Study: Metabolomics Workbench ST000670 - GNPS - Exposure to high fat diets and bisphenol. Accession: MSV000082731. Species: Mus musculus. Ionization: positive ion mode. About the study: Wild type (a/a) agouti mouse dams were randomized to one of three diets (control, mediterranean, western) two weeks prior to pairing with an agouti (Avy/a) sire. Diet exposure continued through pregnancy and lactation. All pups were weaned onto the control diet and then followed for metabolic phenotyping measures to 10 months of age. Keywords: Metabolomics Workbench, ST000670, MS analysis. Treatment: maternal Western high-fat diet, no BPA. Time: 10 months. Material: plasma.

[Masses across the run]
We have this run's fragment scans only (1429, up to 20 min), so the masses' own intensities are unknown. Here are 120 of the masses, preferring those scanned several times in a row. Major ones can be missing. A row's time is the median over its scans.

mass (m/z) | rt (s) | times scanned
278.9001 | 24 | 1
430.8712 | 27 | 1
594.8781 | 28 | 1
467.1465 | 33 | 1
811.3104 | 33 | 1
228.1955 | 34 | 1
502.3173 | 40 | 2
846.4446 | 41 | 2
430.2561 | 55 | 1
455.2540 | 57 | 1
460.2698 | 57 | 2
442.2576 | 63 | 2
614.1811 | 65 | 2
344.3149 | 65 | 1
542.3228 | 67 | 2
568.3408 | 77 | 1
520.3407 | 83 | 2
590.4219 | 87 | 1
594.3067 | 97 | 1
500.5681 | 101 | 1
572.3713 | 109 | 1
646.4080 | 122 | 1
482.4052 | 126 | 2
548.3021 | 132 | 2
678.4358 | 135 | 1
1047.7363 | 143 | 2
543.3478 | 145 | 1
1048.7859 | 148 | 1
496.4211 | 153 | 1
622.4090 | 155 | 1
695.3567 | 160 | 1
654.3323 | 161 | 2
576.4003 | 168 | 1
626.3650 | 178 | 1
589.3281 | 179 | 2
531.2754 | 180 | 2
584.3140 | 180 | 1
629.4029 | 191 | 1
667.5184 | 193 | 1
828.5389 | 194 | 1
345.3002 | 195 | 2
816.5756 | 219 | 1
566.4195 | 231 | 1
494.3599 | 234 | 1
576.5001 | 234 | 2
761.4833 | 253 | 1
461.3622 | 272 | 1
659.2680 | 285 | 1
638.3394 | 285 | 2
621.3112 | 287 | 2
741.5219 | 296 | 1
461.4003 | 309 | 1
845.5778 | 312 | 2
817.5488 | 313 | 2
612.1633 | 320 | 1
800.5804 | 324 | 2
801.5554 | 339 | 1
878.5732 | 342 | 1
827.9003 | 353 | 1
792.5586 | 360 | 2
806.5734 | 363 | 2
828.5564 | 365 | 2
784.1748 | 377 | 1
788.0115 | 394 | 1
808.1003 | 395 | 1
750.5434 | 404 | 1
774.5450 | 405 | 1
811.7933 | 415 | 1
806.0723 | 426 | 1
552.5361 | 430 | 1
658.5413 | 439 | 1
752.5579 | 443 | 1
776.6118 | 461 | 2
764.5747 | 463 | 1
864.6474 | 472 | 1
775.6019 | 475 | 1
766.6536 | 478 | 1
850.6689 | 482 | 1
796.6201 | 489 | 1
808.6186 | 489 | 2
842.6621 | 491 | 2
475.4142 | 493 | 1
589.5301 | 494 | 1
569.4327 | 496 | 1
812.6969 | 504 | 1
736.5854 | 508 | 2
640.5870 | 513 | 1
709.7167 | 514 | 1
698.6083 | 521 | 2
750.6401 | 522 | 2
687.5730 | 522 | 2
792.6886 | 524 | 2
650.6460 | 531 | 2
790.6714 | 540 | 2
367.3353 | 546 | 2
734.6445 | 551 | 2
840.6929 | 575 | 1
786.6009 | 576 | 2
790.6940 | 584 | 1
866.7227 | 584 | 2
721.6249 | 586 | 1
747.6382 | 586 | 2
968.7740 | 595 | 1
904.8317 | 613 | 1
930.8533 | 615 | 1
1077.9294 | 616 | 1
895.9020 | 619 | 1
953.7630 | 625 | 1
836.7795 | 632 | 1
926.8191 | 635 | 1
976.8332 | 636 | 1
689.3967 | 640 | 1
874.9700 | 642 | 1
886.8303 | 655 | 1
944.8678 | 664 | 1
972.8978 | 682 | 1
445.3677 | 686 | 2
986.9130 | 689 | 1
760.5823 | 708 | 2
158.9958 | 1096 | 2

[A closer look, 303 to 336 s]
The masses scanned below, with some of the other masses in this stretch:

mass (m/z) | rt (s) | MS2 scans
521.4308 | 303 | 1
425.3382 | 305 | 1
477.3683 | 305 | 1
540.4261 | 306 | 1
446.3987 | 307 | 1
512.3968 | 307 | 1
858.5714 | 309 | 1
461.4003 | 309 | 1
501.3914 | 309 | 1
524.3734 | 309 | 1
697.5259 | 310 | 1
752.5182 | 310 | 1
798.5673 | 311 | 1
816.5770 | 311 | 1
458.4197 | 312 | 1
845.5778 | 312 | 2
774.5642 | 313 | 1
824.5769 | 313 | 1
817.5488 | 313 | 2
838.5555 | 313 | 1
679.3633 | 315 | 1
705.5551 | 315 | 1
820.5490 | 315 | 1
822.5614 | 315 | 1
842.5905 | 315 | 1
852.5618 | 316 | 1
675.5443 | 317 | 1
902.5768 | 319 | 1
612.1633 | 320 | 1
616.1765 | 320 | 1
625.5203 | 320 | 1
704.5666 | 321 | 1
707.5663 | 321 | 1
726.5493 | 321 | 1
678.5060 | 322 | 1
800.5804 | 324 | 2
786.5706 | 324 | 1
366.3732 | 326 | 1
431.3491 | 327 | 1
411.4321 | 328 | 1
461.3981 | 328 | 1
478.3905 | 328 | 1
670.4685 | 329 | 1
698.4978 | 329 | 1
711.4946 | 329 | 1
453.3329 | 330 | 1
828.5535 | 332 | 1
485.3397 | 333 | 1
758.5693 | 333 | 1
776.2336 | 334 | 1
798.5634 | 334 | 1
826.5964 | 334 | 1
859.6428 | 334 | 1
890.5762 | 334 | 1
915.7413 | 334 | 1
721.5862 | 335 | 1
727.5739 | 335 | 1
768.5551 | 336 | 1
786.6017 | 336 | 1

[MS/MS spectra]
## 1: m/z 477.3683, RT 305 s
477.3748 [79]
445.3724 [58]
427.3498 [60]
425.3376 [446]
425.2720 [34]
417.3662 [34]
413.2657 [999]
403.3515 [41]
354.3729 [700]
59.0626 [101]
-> The ion is C28H49N2O4+. This ion alone may not settle the call.

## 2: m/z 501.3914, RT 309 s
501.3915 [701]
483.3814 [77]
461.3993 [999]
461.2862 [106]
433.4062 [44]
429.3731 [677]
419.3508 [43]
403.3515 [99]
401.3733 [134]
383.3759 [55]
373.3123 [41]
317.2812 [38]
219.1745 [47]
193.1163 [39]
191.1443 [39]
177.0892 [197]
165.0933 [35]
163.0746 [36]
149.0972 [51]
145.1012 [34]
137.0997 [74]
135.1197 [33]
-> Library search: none. Tentative formulas, best first: C30H54NaO4+, score 0.09. Fragments with one fitting formula: 149.0972 C10H13O+.

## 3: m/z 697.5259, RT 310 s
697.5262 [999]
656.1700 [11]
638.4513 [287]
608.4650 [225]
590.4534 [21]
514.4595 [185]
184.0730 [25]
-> Likely formula C37H75N2O6P ([M+Na]+, ion C37H75N2NaO6P+). Class: Sphingolipids.

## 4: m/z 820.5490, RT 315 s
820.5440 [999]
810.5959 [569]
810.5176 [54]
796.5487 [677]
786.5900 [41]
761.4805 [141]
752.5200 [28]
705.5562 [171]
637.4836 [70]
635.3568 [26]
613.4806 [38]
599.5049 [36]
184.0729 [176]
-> Probably PC 36:4;O, C44H80NO9P, as [M+Na]+. This ion alone may not settle the call.

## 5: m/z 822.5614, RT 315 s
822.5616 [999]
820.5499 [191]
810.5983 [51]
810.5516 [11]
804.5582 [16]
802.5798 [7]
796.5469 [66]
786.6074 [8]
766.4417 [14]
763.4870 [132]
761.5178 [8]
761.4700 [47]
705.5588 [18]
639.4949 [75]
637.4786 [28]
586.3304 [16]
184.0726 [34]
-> Best ion formula, uncertain: C44H82NNaO9P+.

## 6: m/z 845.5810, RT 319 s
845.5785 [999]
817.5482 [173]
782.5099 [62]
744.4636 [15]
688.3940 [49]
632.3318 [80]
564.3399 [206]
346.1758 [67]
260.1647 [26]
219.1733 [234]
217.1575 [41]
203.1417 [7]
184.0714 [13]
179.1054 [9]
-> A weak lead: PC 40:9, C48H78NO8P, [M+NH4]+. This scan alone may not settle the call.

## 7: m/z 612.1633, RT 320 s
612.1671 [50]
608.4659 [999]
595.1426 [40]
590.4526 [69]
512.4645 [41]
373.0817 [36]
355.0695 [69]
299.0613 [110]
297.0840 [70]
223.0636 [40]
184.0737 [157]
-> Likely siloxane background ion. This scan alone may not settle the call.

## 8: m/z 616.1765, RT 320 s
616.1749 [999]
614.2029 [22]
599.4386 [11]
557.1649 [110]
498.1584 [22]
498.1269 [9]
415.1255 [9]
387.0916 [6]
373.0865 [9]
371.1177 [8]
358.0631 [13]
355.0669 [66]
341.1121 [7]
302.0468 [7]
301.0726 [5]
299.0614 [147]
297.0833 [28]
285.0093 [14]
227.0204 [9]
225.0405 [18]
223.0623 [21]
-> Likely siloxane background ion.

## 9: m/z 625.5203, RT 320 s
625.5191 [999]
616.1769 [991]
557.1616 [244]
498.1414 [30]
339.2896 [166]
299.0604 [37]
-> Likely siloxane background ion. This scan alone may not settle the call.

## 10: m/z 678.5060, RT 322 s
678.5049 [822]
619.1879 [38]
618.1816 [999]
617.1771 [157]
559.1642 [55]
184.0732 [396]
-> The ion is C36H73NO8P+.

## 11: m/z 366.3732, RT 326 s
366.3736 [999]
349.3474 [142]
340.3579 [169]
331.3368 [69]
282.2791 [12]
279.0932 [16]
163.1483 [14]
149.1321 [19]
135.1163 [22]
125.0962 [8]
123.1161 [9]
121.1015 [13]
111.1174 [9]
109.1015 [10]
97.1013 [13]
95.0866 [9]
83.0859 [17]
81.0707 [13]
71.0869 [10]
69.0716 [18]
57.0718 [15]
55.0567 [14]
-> A weak lead: FA 24:1 amide, C24H47NO, [M+H]+.

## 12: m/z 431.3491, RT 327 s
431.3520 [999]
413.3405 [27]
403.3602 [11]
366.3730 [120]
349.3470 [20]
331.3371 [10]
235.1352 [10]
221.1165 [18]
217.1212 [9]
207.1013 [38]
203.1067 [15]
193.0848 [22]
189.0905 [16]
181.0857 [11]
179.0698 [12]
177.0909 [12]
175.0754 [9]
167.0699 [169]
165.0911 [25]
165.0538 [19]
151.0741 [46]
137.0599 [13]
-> Best ion formula, uncertain: C28H47O3+.
Chance of each structure for C28H46O3 [M+H]+: CC1=C(C)C2=C(CCC(C)(CCCC(C)CCCC(C)CCCC(C)C)O2)C(=O)C1=O 11%; CC(=CCC1=C(O)C(C)=C(C)C(=O)C1=O)CCCC(C)CCCC(C)CCCC(C)C 6%; Cc1c(O)cc2c(c1C)OC(C)(CCCC(C)CCCC(C)CCCC(C)C)CC2=O 5%; Cc1c(O)cc2c(c1C=O)OC(C)(CCCC(C)CCCC(C)CCCC(C)C)CC2 3%; other 75%

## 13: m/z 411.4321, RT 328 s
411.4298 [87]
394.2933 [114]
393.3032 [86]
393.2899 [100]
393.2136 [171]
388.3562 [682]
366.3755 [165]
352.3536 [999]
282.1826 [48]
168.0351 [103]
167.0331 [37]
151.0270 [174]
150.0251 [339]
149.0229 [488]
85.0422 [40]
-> Best ion formula, uncertain: C26H55N2O+. This scan alone may not settle the call. Some main peaks are unassigned, so the spectrum may be mixed.

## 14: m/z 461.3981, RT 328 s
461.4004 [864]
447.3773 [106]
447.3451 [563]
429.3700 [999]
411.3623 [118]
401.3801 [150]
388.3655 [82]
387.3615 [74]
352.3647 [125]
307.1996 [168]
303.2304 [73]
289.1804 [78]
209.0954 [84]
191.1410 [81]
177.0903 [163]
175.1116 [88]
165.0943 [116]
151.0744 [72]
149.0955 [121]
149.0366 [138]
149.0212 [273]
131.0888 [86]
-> The ion is C30H53O3+. This scan alone may not settle the call.

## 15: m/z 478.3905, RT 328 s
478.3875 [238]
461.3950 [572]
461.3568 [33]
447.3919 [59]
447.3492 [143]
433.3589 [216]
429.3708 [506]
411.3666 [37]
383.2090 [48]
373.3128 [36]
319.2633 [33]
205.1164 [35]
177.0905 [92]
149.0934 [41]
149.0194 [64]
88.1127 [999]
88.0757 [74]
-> Best ion formula, uncertain: C29H52NO4+.

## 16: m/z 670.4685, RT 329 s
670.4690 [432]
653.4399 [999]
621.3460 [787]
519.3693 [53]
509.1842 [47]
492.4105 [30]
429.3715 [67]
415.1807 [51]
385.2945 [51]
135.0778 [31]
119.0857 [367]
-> Likely formula C40H60O7 ([M+NH4]+, ion C40H64NO7+). This scan alone may not settle the call.

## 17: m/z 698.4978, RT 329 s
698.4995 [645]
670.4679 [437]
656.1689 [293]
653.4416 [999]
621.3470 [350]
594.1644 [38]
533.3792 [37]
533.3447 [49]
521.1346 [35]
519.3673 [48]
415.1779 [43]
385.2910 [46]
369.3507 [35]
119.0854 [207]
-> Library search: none. No formula scored well. Precursor loses C2H4 to 670.4679, C2H7N to 653.4416. Fragments with one fitting formula: 119.0854 C9H11+.

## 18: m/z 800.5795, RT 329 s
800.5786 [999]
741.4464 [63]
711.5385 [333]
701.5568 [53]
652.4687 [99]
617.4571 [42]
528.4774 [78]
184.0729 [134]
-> Best ion formula, uncertain: C44H83NO9P+.

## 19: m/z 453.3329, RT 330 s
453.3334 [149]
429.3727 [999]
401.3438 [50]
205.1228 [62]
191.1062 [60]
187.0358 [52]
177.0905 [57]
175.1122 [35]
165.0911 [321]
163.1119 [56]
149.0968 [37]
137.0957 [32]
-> Best ion formula, uncertain: C28H46NaO3+. Some main peaks are unassigned, so the spectrum may be mixed.

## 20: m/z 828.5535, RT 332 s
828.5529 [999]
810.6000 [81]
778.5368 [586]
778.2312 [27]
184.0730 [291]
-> Best ion formula, uncertain: C48H79NO8P+.

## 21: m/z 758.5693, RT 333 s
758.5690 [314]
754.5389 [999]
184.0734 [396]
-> The ion is C42H81NO8P+. Some main peaks are unassigned, so the spectrum may be mixed.

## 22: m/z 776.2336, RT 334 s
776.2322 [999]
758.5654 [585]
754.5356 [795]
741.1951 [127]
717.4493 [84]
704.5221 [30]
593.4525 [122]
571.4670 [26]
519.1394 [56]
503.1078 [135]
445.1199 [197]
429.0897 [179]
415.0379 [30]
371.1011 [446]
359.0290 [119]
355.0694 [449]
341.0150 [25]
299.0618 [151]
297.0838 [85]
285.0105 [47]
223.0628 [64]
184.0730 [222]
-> Likely siloxane background ion. This scan alone may not settle the call.

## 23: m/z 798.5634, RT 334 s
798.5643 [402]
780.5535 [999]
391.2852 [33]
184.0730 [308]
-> Likely formula C44H80NO9P ([M+H]+, ion C44H81NO9P+). Class: Glycerophospholipids.

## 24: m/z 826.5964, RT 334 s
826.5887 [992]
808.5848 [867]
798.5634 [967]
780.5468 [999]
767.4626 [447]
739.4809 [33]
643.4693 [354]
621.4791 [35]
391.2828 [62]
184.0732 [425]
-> Best ion formula, uncertain: C46H85NO9P+.

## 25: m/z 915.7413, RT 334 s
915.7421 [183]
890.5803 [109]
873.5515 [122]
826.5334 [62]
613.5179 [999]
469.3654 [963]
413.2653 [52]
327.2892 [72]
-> The ion is C58H100NaO6+. This scan alone may not settle the call.

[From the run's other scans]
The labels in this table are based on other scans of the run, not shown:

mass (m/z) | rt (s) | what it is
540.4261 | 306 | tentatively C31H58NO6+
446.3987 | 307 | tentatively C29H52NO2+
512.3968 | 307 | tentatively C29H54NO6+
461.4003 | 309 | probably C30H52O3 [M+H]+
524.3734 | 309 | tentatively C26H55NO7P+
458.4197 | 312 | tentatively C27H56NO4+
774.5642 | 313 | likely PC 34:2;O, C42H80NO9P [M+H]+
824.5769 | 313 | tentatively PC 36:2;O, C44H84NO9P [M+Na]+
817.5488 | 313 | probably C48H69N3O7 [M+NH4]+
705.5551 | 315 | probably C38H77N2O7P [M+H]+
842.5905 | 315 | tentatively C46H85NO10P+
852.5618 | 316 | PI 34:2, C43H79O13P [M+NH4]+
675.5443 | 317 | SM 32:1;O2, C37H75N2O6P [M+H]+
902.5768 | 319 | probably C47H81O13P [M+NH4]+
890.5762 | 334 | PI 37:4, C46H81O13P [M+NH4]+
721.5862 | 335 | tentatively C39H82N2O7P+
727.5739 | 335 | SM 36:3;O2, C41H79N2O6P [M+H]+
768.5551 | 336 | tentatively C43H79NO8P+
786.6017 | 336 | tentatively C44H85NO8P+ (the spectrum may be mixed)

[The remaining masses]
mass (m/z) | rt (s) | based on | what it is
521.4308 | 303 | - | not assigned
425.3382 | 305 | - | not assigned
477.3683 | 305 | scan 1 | probably C28H49N2O4+
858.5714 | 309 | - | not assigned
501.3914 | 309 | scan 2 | not assigned
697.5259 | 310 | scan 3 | probably C37H75N2O6P [M+Na]+
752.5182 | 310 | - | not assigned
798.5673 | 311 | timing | probably [M+H]+ of the molecule that gives 820.5490 (likely PC 36:4;O)
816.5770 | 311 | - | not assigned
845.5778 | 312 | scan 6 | tentatively PC 40:9, C48H78NO8P [M+NH4]+
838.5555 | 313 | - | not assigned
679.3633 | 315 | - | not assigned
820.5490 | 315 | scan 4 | likely PC 36:4;O, C44H80NO9P [M+Na]+
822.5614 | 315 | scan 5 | tentatively C44H82NNaO9P+
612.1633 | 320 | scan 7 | probably a siloxane background ion
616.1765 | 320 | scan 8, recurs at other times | probably a siloxane background ion (perhaps background, or a peak's tail)
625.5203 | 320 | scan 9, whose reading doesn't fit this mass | not assigned
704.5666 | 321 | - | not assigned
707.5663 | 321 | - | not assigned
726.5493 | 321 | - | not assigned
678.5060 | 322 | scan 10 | probably C36H73NO8P+
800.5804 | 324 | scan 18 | tentatively C44H83NO9P+
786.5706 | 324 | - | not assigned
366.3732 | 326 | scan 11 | tentatively FA 24:1 amide, C24H47NO [M+H]+, usually a lab contaminant
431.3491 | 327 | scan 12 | tentatively C28H47O3+
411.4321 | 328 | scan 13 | tentatively C26H55N2O+ (the spectrum may be mixed)
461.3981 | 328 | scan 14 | probably C30H53O3+
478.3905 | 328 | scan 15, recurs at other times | tentatively C29H52NO4+ (perhaps background, or a peak's tail)
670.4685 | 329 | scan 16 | probably C40H60O7 [M+NH4]+
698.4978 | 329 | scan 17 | not assigned
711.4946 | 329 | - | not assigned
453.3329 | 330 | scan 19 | tentatively C28H46NaO3+ (the spectrum may be mixed)
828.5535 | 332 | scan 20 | tentatively C48H79NO8P+
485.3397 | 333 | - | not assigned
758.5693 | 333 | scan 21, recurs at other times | probably C42H81NO8P+ (the spectrum may be mixed) (perhaps background, or a peak's tail)
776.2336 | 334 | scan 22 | probably a siloxane background ion
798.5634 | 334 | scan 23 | probably C44H80NO9P [M+H]+
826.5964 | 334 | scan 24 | tentatively C46H85NO9P+
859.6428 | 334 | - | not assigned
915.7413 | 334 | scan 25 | probably C58H100NaO6+

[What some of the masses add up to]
- At 315 s, 2 masses probably come from one molecule, likely PC 36:4;O (C44H80NO9P): 820.5490 [M+Na]+ and 798.5673 [M+H]+.